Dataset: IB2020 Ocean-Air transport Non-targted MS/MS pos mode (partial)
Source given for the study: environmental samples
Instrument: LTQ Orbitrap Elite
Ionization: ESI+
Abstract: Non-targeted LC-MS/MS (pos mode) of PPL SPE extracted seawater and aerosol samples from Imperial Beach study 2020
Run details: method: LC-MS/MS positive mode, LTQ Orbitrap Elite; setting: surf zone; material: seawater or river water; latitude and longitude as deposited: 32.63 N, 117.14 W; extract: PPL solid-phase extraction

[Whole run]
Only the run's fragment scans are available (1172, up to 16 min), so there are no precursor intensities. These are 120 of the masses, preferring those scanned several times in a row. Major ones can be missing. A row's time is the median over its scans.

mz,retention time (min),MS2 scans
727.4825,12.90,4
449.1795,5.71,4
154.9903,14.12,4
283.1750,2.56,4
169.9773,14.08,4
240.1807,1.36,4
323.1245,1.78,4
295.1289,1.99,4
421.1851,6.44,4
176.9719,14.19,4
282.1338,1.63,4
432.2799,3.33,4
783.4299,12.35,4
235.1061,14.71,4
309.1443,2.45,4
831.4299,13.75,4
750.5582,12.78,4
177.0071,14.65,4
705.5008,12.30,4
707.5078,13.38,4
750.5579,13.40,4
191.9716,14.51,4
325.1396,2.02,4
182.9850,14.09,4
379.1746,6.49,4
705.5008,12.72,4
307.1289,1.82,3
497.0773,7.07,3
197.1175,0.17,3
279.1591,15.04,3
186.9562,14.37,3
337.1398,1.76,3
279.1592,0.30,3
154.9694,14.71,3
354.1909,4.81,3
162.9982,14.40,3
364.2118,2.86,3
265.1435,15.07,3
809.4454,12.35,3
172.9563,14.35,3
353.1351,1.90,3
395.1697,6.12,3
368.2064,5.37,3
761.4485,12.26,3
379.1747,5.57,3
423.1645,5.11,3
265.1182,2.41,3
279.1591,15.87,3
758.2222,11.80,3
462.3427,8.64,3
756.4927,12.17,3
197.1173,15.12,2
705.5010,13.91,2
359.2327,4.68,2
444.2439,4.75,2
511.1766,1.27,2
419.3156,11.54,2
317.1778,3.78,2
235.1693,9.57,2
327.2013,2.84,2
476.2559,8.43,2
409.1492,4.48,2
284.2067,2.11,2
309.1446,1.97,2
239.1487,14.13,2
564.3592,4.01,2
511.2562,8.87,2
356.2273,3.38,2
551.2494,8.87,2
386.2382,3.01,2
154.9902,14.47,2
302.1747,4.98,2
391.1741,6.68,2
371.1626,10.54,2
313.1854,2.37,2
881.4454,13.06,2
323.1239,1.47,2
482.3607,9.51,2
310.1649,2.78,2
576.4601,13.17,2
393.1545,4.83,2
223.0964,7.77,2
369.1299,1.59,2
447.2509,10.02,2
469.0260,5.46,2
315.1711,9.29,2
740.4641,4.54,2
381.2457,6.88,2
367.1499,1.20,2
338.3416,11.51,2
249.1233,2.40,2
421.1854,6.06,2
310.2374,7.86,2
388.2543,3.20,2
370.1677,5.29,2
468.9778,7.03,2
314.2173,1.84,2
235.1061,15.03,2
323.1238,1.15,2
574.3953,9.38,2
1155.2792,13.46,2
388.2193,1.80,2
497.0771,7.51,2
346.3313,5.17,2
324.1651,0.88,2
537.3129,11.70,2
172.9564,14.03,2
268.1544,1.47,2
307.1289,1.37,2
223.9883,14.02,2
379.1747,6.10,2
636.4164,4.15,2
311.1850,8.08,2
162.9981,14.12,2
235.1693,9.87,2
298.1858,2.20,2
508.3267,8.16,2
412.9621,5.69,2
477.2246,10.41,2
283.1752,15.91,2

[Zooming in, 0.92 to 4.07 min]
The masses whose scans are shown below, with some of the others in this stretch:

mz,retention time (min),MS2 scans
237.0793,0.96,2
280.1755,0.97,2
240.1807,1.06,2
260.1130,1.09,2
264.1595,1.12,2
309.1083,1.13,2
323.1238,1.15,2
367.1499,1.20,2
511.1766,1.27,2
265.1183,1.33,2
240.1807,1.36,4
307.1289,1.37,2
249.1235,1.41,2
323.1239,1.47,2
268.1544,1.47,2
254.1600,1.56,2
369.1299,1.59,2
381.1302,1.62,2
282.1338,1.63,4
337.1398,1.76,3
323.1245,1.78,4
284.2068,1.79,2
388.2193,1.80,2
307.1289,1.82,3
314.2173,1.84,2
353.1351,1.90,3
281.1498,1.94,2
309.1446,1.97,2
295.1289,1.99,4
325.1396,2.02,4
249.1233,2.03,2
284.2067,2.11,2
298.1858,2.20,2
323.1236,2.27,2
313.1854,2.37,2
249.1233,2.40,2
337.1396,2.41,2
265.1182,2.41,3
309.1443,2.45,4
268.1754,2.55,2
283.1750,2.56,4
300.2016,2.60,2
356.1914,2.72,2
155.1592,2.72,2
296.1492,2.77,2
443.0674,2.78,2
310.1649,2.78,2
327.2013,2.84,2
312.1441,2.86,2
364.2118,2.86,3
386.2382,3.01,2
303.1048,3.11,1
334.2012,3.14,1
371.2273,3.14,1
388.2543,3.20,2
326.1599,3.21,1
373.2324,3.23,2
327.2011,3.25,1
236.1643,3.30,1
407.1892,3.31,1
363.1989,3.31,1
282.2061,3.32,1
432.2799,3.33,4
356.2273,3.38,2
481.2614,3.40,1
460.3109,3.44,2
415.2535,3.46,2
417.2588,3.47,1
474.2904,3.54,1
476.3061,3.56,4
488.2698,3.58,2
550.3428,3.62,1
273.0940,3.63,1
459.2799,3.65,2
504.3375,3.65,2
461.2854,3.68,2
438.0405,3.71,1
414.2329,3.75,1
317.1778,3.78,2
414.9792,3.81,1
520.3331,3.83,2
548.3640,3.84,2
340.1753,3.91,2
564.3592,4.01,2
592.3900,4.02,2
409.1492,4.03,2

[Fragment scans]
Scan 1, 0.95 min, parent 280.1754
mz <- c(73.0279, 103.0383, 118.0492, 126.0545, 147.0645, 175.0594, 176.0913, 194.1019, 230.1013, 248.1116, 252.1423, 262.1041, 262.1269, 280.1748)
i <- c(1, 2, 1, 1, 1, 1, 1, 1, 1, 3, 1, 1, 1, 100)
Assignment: Ion formula probably C12H26NO6+. Another ion of the same compound would help confirm this. Estimated probability 0.73.
Fragment ions: 280.1748: C12H26NO6+ (precursor); 252.1423: C10H22NO6+ (C2H4 lost); 194.1019: C7H16NO5+ (C5H10O lost); 176.0913: C7H14NO4+; 147.0645: C6H11O4+; 126.0545: C6H8NO2+; 118.0492: C4H8NO3+; 103.0383: C4H7O3+; 73.0279: C3H5O2+

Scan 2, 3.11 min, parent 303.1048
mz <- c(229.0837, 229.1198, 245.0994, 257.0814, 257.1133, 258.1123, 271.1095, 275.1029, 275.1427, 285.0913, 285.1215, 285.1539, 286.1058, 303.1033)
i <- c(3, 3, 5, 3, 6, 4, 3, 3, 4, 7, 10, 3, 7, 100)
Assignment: Reads as calcium adduct ion (CaC11H23N2O3S+). Estimated probability 0.59.

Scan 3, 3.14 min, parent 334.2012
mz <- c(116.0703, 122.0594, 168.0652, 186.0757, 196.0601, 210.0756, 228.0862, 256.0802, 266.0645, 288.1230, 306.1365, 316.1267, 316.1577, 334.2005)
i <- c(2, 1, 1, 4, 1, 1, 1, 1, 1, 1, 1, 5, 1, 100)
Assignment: Ion formula probably C19H28NO4+. A better scan would help confirm this.

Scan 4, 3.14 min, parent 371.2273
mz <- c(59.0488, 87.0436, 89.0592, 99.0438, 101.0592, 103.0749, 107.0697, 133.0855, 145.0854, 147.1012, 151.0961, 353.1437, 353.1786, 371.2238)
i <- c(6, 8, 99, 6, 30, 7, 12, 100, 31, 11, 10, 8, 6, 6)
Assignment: Tentatively Octaethylene glycol, OCCOCCOCCOCCOCCOCCOCCOCCO or a related isomer (C16H34O9, [M+H]+). Estimated probability 0.68.
Structure candidates for C16H34O9 [M+H]+, most likely first: Octaethylene glycol, OCCOCCOCCOCCOCCOCCOCCOCCO (43%); COC(COCCOCCOCCOCCOCCOCCO)OC (4%); not listed (53%)
Fragment ions: 371.2238: C16H35O9+ (precursor); 151.0961: C6H15O4+; 147.1012: C7H15O3+; 145.0854: C7H13O3+; 133.0855: C6H13O3+; 107.0697: C4H11O3+; 103.0749: C5H11O2+; 101.0592: C5H9O2+; 99.0438: C5H7O2+; 89.0592: C4H9O2+; 87.0436: C4H7O2+; 59.0488: C3H7O+

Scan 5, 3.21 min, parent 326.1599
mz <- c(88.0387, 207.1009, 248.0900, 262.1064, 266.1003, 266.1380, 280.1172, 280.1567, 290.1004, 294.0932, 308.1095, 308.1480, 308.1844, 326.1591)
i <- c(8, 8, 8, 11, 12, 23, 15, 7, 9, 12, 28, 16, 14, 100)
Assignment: Likely formula C16H23NO6 ([M+H]+, ion C16H24NO6+). Estimated probability 0.73.
Fragment ions: 326.1591: C16H24NO6+ (precursor); 308.1480: C16H22NO5+ (H2O lost); 280.1172: C14H18NO5+ (C2H6O lost); 266.1380: C14H20NO4+ (C2H4O2 lost); 266.1003: C13H16NO5+ (C3H8O lost); 262.1064: C14H16NO4+; 248.0900: C13H14NO4+; 207.1009: C12H15O3+; 88.0387: C3H6NO2+

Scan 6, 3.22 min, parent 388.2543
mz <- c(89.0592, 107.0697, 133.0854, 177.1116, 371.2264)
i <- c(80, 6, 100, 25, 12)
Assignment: Comes out with scan 4, and the two masses fit one molecule, C16H34O9, as [M+H]+ there and [M+NH4]+ here. C16H34O9, seen as [M+NH4]+; assigned to Octaethylene glycol, OCCOCCOCCOCCOCCOCCOCCOCCO. Estimated probability 0.90. Class: Organooxygen compounds.
Structure candidates for C16H34O9 [M+NH4]+, most likely first: Octaethylene glycol, OCCOCCOCCOCCOCCOCCOCCOCCO (90%); not listed (10%)
Fragment ions: 371.2264: C16H35O9+ (NH3 lost); 177.1116: C8H17O4+ (*CCOCCOCCOCCO); 133.0854: C6H13O3+ (*CCOCCOCCO); 107.0697: C4H11O3+ (*OCCOCCO); 89.0592: C4H9O2+ (*CCOCCO)

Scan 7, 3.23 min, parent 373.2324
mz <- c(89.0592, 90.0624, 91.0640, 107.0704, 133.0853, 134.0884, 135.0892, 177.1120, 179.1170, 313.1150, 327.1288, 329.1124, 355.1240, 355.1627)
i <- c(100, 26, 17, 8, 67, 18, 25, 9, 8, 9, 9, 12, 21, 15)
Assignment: Small ions: 133.0853 C6H13O3+, 107.0704 C4H11O3+, 89.0592 C4H9O2+. Commonly read as 133.0853 (polyethylene glycol unit), 89.0592 (polyethylene glycol unit), though other structures fit.

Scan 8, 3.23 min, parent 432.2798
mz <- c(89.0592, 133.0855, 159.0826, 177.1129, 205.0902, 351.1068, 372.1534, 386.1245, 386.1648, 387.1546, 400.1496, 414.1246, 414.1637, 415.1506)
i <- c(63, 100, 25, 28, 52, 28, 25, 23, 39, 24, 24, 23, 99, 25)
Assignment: Ion formula C18H42NO10+; adduct and structure open. A better scan would help confirm this.

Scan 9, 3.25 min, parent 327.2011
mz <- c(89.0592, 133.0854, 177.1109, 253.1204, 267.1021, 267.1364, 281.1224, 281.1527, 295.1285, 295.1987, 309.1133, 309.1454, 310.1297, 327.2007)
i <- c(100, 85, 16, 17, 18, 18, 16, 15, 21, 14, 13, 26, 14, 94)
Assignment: Tentatively heptaethylene glycol, OCCOCCOCCOCCOCCOCCOCCO (C14H30O8, [M+H]+).

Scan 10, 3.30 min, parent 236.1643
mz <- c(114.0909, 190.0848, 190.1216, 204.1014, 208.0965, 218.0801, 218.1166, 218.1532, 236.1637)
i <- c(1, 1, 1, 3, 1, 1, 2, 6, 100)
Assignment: Likely formula C14H21NO2 ([M+H]+, ion C14H22NO2+).

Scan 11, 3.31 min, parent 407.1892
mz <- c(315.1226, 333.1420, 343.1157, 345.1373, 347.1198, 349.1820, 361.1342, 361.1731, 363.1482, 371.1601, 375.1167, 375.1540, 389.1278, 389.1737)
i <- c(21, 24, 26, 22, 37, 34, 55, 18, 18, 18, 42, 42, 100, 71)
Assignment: Likely metal adduct ion. Estimated probability 0.64.

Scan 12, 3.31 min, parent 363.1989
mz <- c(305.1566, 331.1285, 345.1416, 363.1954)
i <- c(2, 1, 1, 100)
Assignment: Ion formula C15H32NaO8+; adduct and structure open. Another ion of the same compound would help confirm this.

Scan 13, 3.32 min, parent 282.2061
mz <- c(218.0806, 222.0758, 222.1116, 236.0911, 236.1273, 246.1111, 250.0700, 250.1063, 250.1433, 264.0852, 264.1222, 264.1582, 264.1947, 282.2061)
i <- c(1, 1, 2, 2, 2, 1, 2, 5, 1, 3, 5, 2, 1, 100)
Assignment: Ion formula probably C16H28NO3+. The call may need more than this one scan.

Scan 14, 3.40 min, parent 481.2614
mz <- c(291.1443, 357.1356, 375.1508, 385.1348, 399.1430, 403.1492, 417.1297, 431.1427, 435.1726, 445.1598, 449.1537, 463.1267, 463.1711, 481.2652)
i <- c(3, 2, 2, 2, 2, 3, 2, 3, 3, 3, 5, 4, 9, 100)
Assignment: Unassigned.

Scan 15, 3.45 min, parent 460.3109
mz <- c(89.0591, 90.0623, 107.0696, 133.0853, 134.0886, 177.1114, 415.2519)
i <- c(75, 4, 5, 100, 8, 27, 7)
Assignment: Tentatively PEG-10EO, CCOCCOCCOCCOCCOCCOCCOCCOCCOCCO (C20H42O10, [M+NH4]+). Estimated probability 0.55. Class: Organooxygen compounds.
Structure candidates for C20H42O10 [M+NH4]+, most likely first: PEG-10EO, CCOCCOCCOCCOCCOCCOCCOCCOCCOCCO (55%); not listed (45%)
Fragment ions: 415.2519: C18H39O10+ (C2H7N lost); 177.1114: C8H17O4+; 133.0853: C6H13O3+; 107.0696: C4H11O3+; 89.0591: C4H9O2+

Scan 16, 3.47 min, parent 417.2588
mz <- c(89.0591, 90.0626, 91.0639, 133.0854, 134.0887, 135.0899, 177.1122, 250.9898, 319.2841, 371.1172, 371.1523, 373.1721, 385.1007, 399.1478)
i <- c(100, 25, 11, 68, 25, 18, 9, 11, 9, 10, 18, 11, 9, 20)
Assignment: Small ions: 133.0854 C6H13O3+, 89.0591 C4H9O2+. Commonly read as 133.0854 (polyethylene glycol unit), 89.0591 (polyethylene glycol unit), though other structures fit.

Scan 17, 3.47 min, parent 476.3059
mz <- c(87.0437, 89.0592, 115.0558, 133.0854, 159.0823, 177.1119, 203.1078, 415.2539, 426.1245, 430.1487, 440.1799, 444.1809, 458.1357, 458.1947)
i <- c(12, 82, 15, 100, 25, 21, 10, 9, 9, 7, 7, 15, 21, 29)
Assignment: [M+NH4]+ of C20H42O11, probably decaethylene glycol, OCCOCCOCCOCCOCCOCCOCCOCCOCCOCCO. Estimated probability 0.83. Class: Organooxygen compounds.
Structure candidates for C20H42O11 [M+NH4]+, most likely first: decaethylene glycol, OCCOCCOCCOCCOCCOCCOCCOCCOCCOCCO (83%); not listed (17%)
Fragment ions: 177.1119: C8H17O4+ (*CCOCCOCCOCCO); 133.0854: C6H13O3+ (*CCOCCOCCO); 89.0592: C4H9O2+ (*CCOCCO); 87.0437: C4H7O2+

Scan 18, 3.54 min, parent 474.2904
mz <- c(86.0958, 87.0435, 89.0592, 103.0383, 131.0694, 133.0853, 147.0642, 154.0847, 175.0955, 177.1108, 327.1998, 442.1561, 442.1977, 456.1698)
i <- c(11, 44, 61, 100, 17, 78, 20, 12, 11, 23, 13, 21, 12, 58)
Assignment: Likely formula C20H40O11 ([M+NH4]+, ion C20H44NO11+). A better scan would help confirm this. Estimated probability 0.89.
Structure candidates for C20H40O11 [M+NH4]+, most likely first: CCOC(=O)COCCOCCOCCOCCOCCOCCOCCOCCO (in silico) (9%); COC(=O)CCOCCOCCOCCOCCOCCOCCOCCOCCO (3%); not listed (88%)
Fragment ions: 327.1998: C14H31O8+; 177.1108: C8H17O4+; 175.0955: C8H15O4+; 154.0847: C8H12NO2+; 147.0642: C6H11O4+; 133.0853: C6H13O3+; 131.0694: C6H11O3+; 103.0383: C4H7O3+; 89.0592: C4H9O2+; 87.0435: C4H7O2+

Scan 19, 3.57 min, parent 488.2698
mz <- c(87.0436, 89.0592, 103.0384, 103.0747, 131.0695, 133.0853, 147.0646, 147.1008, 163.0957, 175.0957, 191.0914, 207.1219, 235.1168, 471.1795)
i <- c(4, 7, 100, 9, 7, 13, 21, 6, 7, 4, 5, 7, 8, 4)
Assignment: Likely formula C20H38O12 ([M+NH4]+, ion C20H42NO12+). Estimated probability 0.90. Class: Carboxylic acids and derivatives.
Structure candidates for C20H38O12 [M+NH4]+, most likely first: CCOC(=O)COCCOCCOCCOCCOCCOCCOCCOCC(=O)O (in silico) (15%); COC(=O)CCOCCOCCOCCOCCOCCOCCOCCOCC(=O)O (13%); COC(=O)COCCOCCOCCOCCOCCOCCOCCOCC(=O)OC (4%); CC(=O)OCCOCCOCCOCCOCCOCCOCCOCCOCC(=O)O (3%); not listed (65%)
Fragment ions: 235.1168: C10H19O6+; 207.1219: C9H19O5+; 191.0914: C8H15O5+; 175.0957: C8H15O4+; 163.0957: C7H15O4+; 147.1008: C7H15O3+; 147.0646: C6H11O4+; 133.0853: C6H13O3+; 131.0695: C6H11O3+; 103.0747: C5H11O2+; 103.0384: C4H7O3+; 89.0592: C4H9O2+; 87.0436: C4H7O2+

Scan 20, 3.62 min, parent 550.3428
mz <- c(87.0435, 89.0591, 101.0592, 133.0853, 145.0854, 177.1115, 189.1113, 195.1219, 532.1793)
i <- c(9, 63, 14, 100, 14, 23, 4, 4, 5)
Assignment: Tentatively OCCOCCOCCOCC(COCCOCCO)(COCCOCCO)COCCOCCO or a related isomer (C23H48O13, [M+NH4]+). Estimated probability 0.51.
Fragment ions: 195.1219: C8H19O5+; 189.1113: C9H17O4+; 177.1115: C8H17O4+; 145.0854: C7H13O3+; 133.0853: C6H13O3+; 101.0592: C5H9O2+; 89.0591: C4H9O2+; 87.0435: C4H7O2+

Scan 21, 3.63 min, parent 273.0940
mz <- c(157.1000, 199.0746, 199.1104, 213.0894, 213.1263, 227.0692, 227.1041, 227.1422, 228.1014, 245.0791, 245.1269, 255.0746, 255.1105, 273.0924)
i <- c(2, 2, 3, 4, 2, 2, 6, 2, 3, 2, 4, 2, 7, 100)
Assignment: Reads as calcium adduct ion (CaC10H21N2O2S+). Estimated probability 0.56.

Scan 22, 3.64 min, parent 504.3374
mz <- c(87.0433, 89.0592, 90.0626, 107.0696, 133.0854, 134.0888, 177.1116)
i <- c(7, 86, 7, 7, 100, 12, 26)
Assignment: Tentatively CCOCCOCCOCCOCCOCCOCCOCCOCCOCCOCCO (C22H46O11, [M+NH4]+). Estimated probability 0.63. Class: Organooxygen compounds.
Structure candidates for C22H46O11 [M+NH4]+, most likely first: CCOCCOCCOCCOCCOCCOCCOCCOCCOCCOCCO (63%); OCCOCCOCCOCCOCCCCOCCOCCOCCOCCOCCO (3%); not listed (34%)
Fragment ions: 177.1116: C8H17O4+; 133.0854: C6H13O3+; 107.0696: C4H11O3+; 89.0592: C4H9O2+; 87.0433: C4H7O2+

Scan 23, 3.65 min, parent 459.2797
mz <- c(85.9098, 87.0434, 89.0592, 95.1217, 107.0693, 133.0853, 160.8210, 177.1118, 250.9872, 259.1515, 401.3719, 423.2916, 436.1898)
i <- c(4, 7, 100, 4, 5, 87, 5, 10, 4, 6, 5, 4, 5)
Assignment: Tentatively decaethylene glycol, OCCOCCOCCOCCOCCOCCOCCOCCOCCOCCO (C20H42O11, [M+H]+). Estimated probability 0.69. Class: Organooxygen compounds.
Structure candidates for C20H42O11 [M+H]+, most likely first: decaethylene glycol, OCCOCCOCCOCCOCCOCCOCCOCCOCCOCCO (69%); not listed (31%)
Fragment ions: 177.1118: C8H17O4+; 133.0853: C6H13O3+; 107.0693: C4H11O3+; 89.0592: C4H9O2+; 87.0434: C4H7O2+

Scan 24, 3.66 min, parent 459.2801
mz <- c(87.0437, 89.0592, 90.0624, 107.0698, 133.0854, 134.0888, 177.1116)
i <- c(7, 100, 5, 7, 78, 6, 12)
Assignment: Tentatively decaethylene glycol, OCCOCCOCCOCCOCCOCCOCCOCCOCCOCCO (C20H42O11, [M+H]+). Estimated probability 0.70. Class: Organooxygen compounds.
Structure candidates for C20H42O11 [M+H]+, most likely first: decaethylene glycol, OCCOCCOCCOCCOCCOCCOCCOCCOCCOCCO (70%); not listed (30%)
Fragment ions: 177.1116: C8H17O4+; 133.0854: C6H13O3+; 107.0698: C4H11O3+; 89.0592: C4H9O2+; 87.0437: C4H7O2+

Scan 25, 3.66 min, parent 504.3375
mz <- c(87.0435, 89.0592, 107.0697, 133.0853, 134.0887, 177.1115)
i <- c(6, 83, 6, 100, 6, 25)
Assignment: Tentatively CCOCCOCCOCCOCCOCCOCCOCCOCCOCCOCCO (C22H46O11, [M+NH4]+). Estimated probability 0.64. Class: Organooxygen compounds.
Structure candidates for C22H46O11 [M+NH4]+, most likely first: CCOCCOCCOCCOCCOCCOCCOCCOCCOCCOCCO (64%); OCCOCCOCCOCCOCCCCOCCOCCOCCOCCOCCO (3%); not listed (33%)
Fragment ions: 177.1115: C8H17O4+; 133.0853: C6H13O3+; 107.0697: C4H11O3+; 89.0592: C4H9O2+; 87.0435: C4H7O2+

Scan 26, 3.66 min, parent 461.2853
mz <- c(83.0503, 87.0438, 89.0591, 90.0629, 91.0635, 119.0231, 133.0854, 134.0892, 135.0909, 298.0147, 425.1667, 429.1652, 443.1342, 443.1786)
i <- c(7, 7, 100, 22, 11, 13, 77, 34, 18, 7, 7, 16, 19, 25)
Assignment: Small ions: 135.0909 C8H11N2+, 133.0854 C6H13O3+, 89.0591 C4H9O2+, 87.0438 C4H7O2+. Commonly read as 133.0854 (polyethylene glycol unit), 89.0591 (polyethylene glycol unit), though other structures fit.

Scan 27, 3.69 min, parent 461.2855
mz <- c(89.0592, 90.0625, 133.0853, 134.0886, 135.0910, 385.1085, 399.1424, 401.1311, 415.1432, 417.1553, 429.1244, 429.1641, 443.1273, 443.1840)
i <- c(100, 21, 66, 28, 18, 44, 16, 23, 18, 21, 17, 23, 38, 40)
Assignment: Small ions: 135.0910 C8H11N2+, 133.0853 C6H13O3+, 89.0592 C4H9O2+. Commonly read as 133.0853 (polyethylene glycol unit), 89.0592 (polyethylene glycol unit), though other structures fit.

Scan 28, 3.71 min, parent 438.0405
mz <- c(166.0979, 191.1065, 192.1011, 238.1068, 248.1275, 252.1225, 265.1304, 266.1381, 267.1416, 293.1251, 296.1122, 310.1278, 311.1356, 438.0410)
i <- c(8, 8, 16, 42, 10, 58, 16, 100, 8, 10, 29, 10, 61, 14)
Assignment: No confident match or formula.

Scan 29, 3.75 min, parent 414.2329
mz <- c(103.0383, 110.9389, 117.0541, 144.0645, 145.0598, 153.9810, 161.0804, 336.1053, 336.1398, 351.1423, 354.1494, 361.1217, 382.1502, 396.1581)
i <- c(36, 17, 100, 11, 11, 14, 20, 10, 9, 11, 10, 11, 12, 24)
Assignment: Likely formula C17H32O10 ([M+NH4]+, ion C17H36NO10+). Estimated probability 0.89. Class: Carboxylic acids and derivatives. A better scan would help confirm this.
Structure candidates for C17H32O10 [M+NH4]+, most likely first: COC(=O)CCOCCOCCOCCOCCOCCOCC(=O)OC (16%); COC(=O)CCOCCOCCOCCOCCOCCOCCC(=O)O (7%); CCOC(=O)COCCOCCOCCOCCOCCOCC(=O)OC (in silico) (7%); not listed (70%)
Fragment ions: 161.0804: C7H13O4+; 117.0541: C5H9O3+; 103.0383: C4H7O3+

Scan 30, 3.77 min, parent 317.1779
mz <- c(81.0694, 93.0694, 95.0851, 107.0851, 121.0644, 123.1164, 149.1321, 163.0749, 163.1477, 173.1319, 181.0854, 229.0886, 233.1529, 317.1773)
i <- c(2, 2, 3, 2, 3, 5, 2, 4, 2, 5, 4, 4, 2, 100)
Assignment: Ion formula probably C16H29O4S+. Another ion of the same compound would help confirm this. Estimated probability 0.57.
Fragment ions: 317.1773: C16H29O4S+ (precursor); 233.1529: C15H21O2+; 229.0886: C11H17O3S+ (C5H12O lost); 181.0854: C10H13O3+; 173.1319: C13H17+; 163.1477: C12H19+; 163.0749: C10H11O2+; 149.1321: C11H17+; 123.1164: C9H15+; 121.0644: C8H9O+; 107.0851: C8H11+; 95.0851: C7H11+; 93.0694: C7H9+; 81.0694: C6H9+

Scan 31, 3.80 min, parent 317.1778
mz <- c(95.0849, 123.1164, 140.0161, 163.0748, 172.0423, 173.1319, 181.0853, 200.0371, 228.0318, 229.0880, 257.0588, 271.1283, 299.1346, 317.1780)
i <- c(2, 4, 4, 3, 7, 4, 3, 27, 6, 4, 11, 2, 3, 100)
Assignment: Reads as calcium adduct ion (CaC16H27N3O+). Estimated probability 0.54.

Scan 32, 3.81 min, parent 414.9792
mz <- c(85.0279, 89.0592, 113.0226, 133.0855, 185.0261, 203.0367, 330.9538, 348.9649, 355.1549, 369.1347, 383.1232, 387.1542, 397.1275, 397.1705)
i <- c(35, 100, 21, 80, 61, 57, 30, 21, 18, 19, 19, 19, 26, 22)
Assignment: Small ions: 133.0855 C6H13O3+, 113.0226 C5H5O3+, 89.0592 C4H9O2+, 85.0279 C4H5O2+. Commonly read as 133.0855 (polyethylene glycol unit), 89.0592 (polyethylene glycol unit), though other structures fit.

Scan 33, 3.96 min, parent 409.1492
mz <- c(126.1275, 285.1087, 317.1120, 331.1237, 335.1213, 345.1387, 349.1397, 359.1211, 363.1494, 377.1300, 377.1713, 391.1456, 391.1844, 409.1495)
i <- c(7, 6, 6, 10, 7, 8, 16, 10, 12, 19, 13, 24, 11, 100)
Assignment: Ion formula probably C20H25O9+.

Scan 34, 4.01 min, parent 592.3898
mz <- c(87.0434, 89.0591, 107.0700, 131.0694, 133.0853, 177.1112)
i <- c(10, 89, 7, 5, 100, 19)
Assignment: Likely formula C26H54O13 ([M+NH4]+, ion C26H58NO13+). Estimated probability 0.75. Class: Organooxygen compounds.
Structure candidates for C26H54O13 [M+NH4]+, most likely first: CCOCCOCCOCCOCCOCCOCCOCCOCCOCCOCCOCCOCCO (43%); OCCOCCOCCOCCOCCOCCCCOCCOCCOCCOCCOCCOCCO (5%); not listed (52%)
Fragment ions: 177.1112: C8H17O4+; 133.0853: C6H13O3+; 131.0694: C6H11O3+; 107.0700: C4H11O3+; 89.0591: C4H9O2+; 87.0434: C4H7O2+

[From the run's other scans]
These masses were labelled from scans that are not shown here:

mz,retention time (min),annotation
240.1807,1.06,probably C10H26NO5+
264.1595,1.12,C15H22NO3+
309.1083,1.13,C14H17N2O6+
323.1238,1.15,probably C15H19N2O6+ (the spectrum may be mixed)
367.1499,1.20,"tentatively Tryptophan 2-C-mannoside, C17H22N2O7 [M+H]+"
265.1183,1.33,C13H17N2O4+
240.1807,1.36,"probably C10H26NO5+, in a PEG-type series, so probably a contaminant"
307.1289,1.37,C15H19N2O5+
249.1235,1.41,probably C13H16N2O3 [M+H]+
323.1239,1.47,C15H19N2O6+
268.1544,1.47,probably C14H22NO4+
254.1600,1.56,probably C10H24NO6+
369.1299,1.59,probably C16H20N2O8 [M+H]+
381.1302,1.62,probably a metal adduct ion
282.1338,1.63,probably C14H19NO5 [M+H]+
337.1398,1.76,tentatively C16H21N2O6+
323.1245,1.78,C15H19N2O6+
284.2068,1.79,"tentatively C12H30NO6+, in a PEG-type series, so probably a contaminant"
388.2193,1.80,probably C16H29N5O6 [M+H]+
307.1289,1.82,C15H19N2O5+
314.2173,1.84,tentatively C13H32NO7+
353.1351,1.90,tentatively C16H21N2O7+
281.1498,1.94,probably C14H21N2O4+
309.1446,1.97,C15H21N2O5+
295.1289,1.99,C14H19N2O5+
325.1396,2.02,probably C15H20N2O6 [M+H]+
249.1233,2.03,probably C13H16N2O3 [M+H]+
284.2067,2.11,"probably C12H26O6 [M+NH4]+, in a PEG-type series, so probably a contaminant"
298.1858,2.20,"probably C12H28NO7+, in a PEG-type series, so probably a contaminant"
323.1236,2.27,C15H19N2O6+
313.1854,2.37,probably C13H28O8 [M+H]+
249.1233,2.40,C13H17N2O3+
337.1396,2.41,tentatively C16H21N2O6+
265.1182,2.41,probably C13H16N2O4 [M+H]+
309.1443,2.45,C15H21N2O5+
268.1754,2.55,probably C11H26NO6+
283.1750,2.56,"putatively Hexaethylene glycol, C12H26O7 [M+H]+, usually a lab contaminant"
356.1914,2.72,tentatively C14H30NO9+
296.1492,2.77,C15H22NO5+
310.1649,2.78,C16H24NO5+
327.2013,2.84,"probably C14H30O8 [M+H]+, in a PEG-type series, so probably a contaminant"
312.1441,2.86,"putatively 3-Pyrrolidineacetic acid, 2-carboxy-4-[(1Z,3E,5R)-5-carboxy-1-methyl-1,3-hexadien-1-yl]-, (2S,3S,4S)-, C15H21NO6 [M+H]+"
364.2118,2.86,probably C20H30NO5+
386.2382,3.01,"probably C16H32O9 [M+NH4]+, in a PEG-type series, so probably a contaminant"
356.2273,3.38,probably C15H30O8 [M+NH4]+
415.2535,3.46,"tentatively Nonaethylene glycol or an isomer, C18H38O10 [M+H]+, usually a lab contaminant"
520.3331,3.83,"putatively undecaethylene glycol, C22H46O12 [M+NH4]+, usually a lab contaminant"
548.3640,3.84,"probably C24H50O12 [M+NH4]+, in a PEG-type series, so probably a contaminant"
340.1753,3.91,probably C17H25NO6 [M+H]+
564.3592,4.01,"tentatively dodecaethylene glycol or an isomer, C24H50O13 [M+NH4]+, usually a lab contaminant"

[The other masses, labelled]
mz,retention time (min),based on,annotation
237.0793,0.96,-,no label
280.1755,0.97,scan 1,tentatively C12H26NO6+
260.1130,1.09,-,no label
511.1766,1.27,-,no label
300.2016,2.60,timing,"probably [M+NH4]+ of the molecule that gives 283.1750 (putatively Hexaethylene glycol), usually a lab contaminant"
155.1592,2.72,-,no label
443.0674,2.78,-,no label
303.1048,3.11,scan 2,probably a calcium adduct ion
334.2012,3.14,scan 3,tentatively C19H28NO4+
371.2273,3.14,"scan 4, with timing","probably [M+H]+ of the molecule that gives 388.2543 (Octaethylene glycol), usually a lab contaminant"
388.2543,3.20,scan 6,"Octaethylene glycol, C16H34O9 [M+NH4]+, usually a lab contaminant"
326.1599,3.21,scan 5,probably C16H23NO6 [M+H]+
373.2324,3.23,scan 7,no label
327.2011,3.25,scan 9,"tentatively heptaethylene glycol, C14H30O8 [M+H]+, usually a lab contaminant"
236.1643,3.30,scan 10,probably C14H21NO2 [M+H]+
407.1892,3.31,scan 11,probably a metal adduct ion
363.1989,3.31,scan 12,probably C15H32NaO8+
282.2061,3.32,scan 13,tentatively C16H28NO3+
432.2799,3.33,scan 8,probably C18H42NO10+
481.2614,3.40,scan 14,no label
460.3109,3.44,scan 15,"tentatively PEG-10EO, C20H42O10 [M+NH4]+, usually a lab contaminant"
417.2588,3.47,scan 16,no label
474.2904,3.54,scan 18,"probably C20H40O11 [M+NH4]+, in a PEG-type series, so probably a contaminant"
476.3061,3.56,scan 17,"likely decaethylene glycol, C20H42O11 [M+NH4]+, usually a lab contaminant"
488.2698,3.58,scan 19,probably C20H38O12 [M+NH4]+
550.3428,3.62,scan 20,"tentatively OCCOCCOCCOCC(COCCOCCO)(COCCOCCO)COCCOCCO or an isomer, C23H48O13 [M+NH4]+, usually a lab contaminant"
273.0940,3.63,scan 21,probably a calcium adduct ion
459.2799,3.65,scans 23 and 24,"tentatively decaethylene glycol, C20H42O11 [M+H]+, usually a lab contaminant"
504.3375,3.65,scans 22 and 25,"tentatively CCOCCOCCOCCOCCOCCOCCOCCOCCOCCOCCO, C22H46O11 [M+NH4]+, usually a lab contaminant"
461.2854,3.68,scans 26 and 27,no label
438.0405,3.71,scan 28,no label
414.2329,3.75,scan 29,probably C17H32O10 [M+NH4]+
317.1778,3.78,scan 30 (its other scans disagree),tentatively C16H29O4S+
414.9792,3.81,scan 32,no label
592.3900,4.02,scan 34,"probably C26H54O13 [M+NH4]+, in a PEG-type series, so probably a contaminant"
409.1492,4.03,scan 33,tentatively C20H25O9+

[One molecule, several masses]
- At 2.56 min, 2 masses probably come from one molecule, putatively Hexaethylene glycol (C12H26O7), usually a lab contaminant: 283.1750 [M+H]+ and 300.2016 [M+NH4]+.
- At 3.20 min, 2 masses probably come from one molecule, Octaethylene glycol (C16H34O9), usually a lab contaminant: 388.2543 [M+NH4]+ and 371.2273 [M+H]+.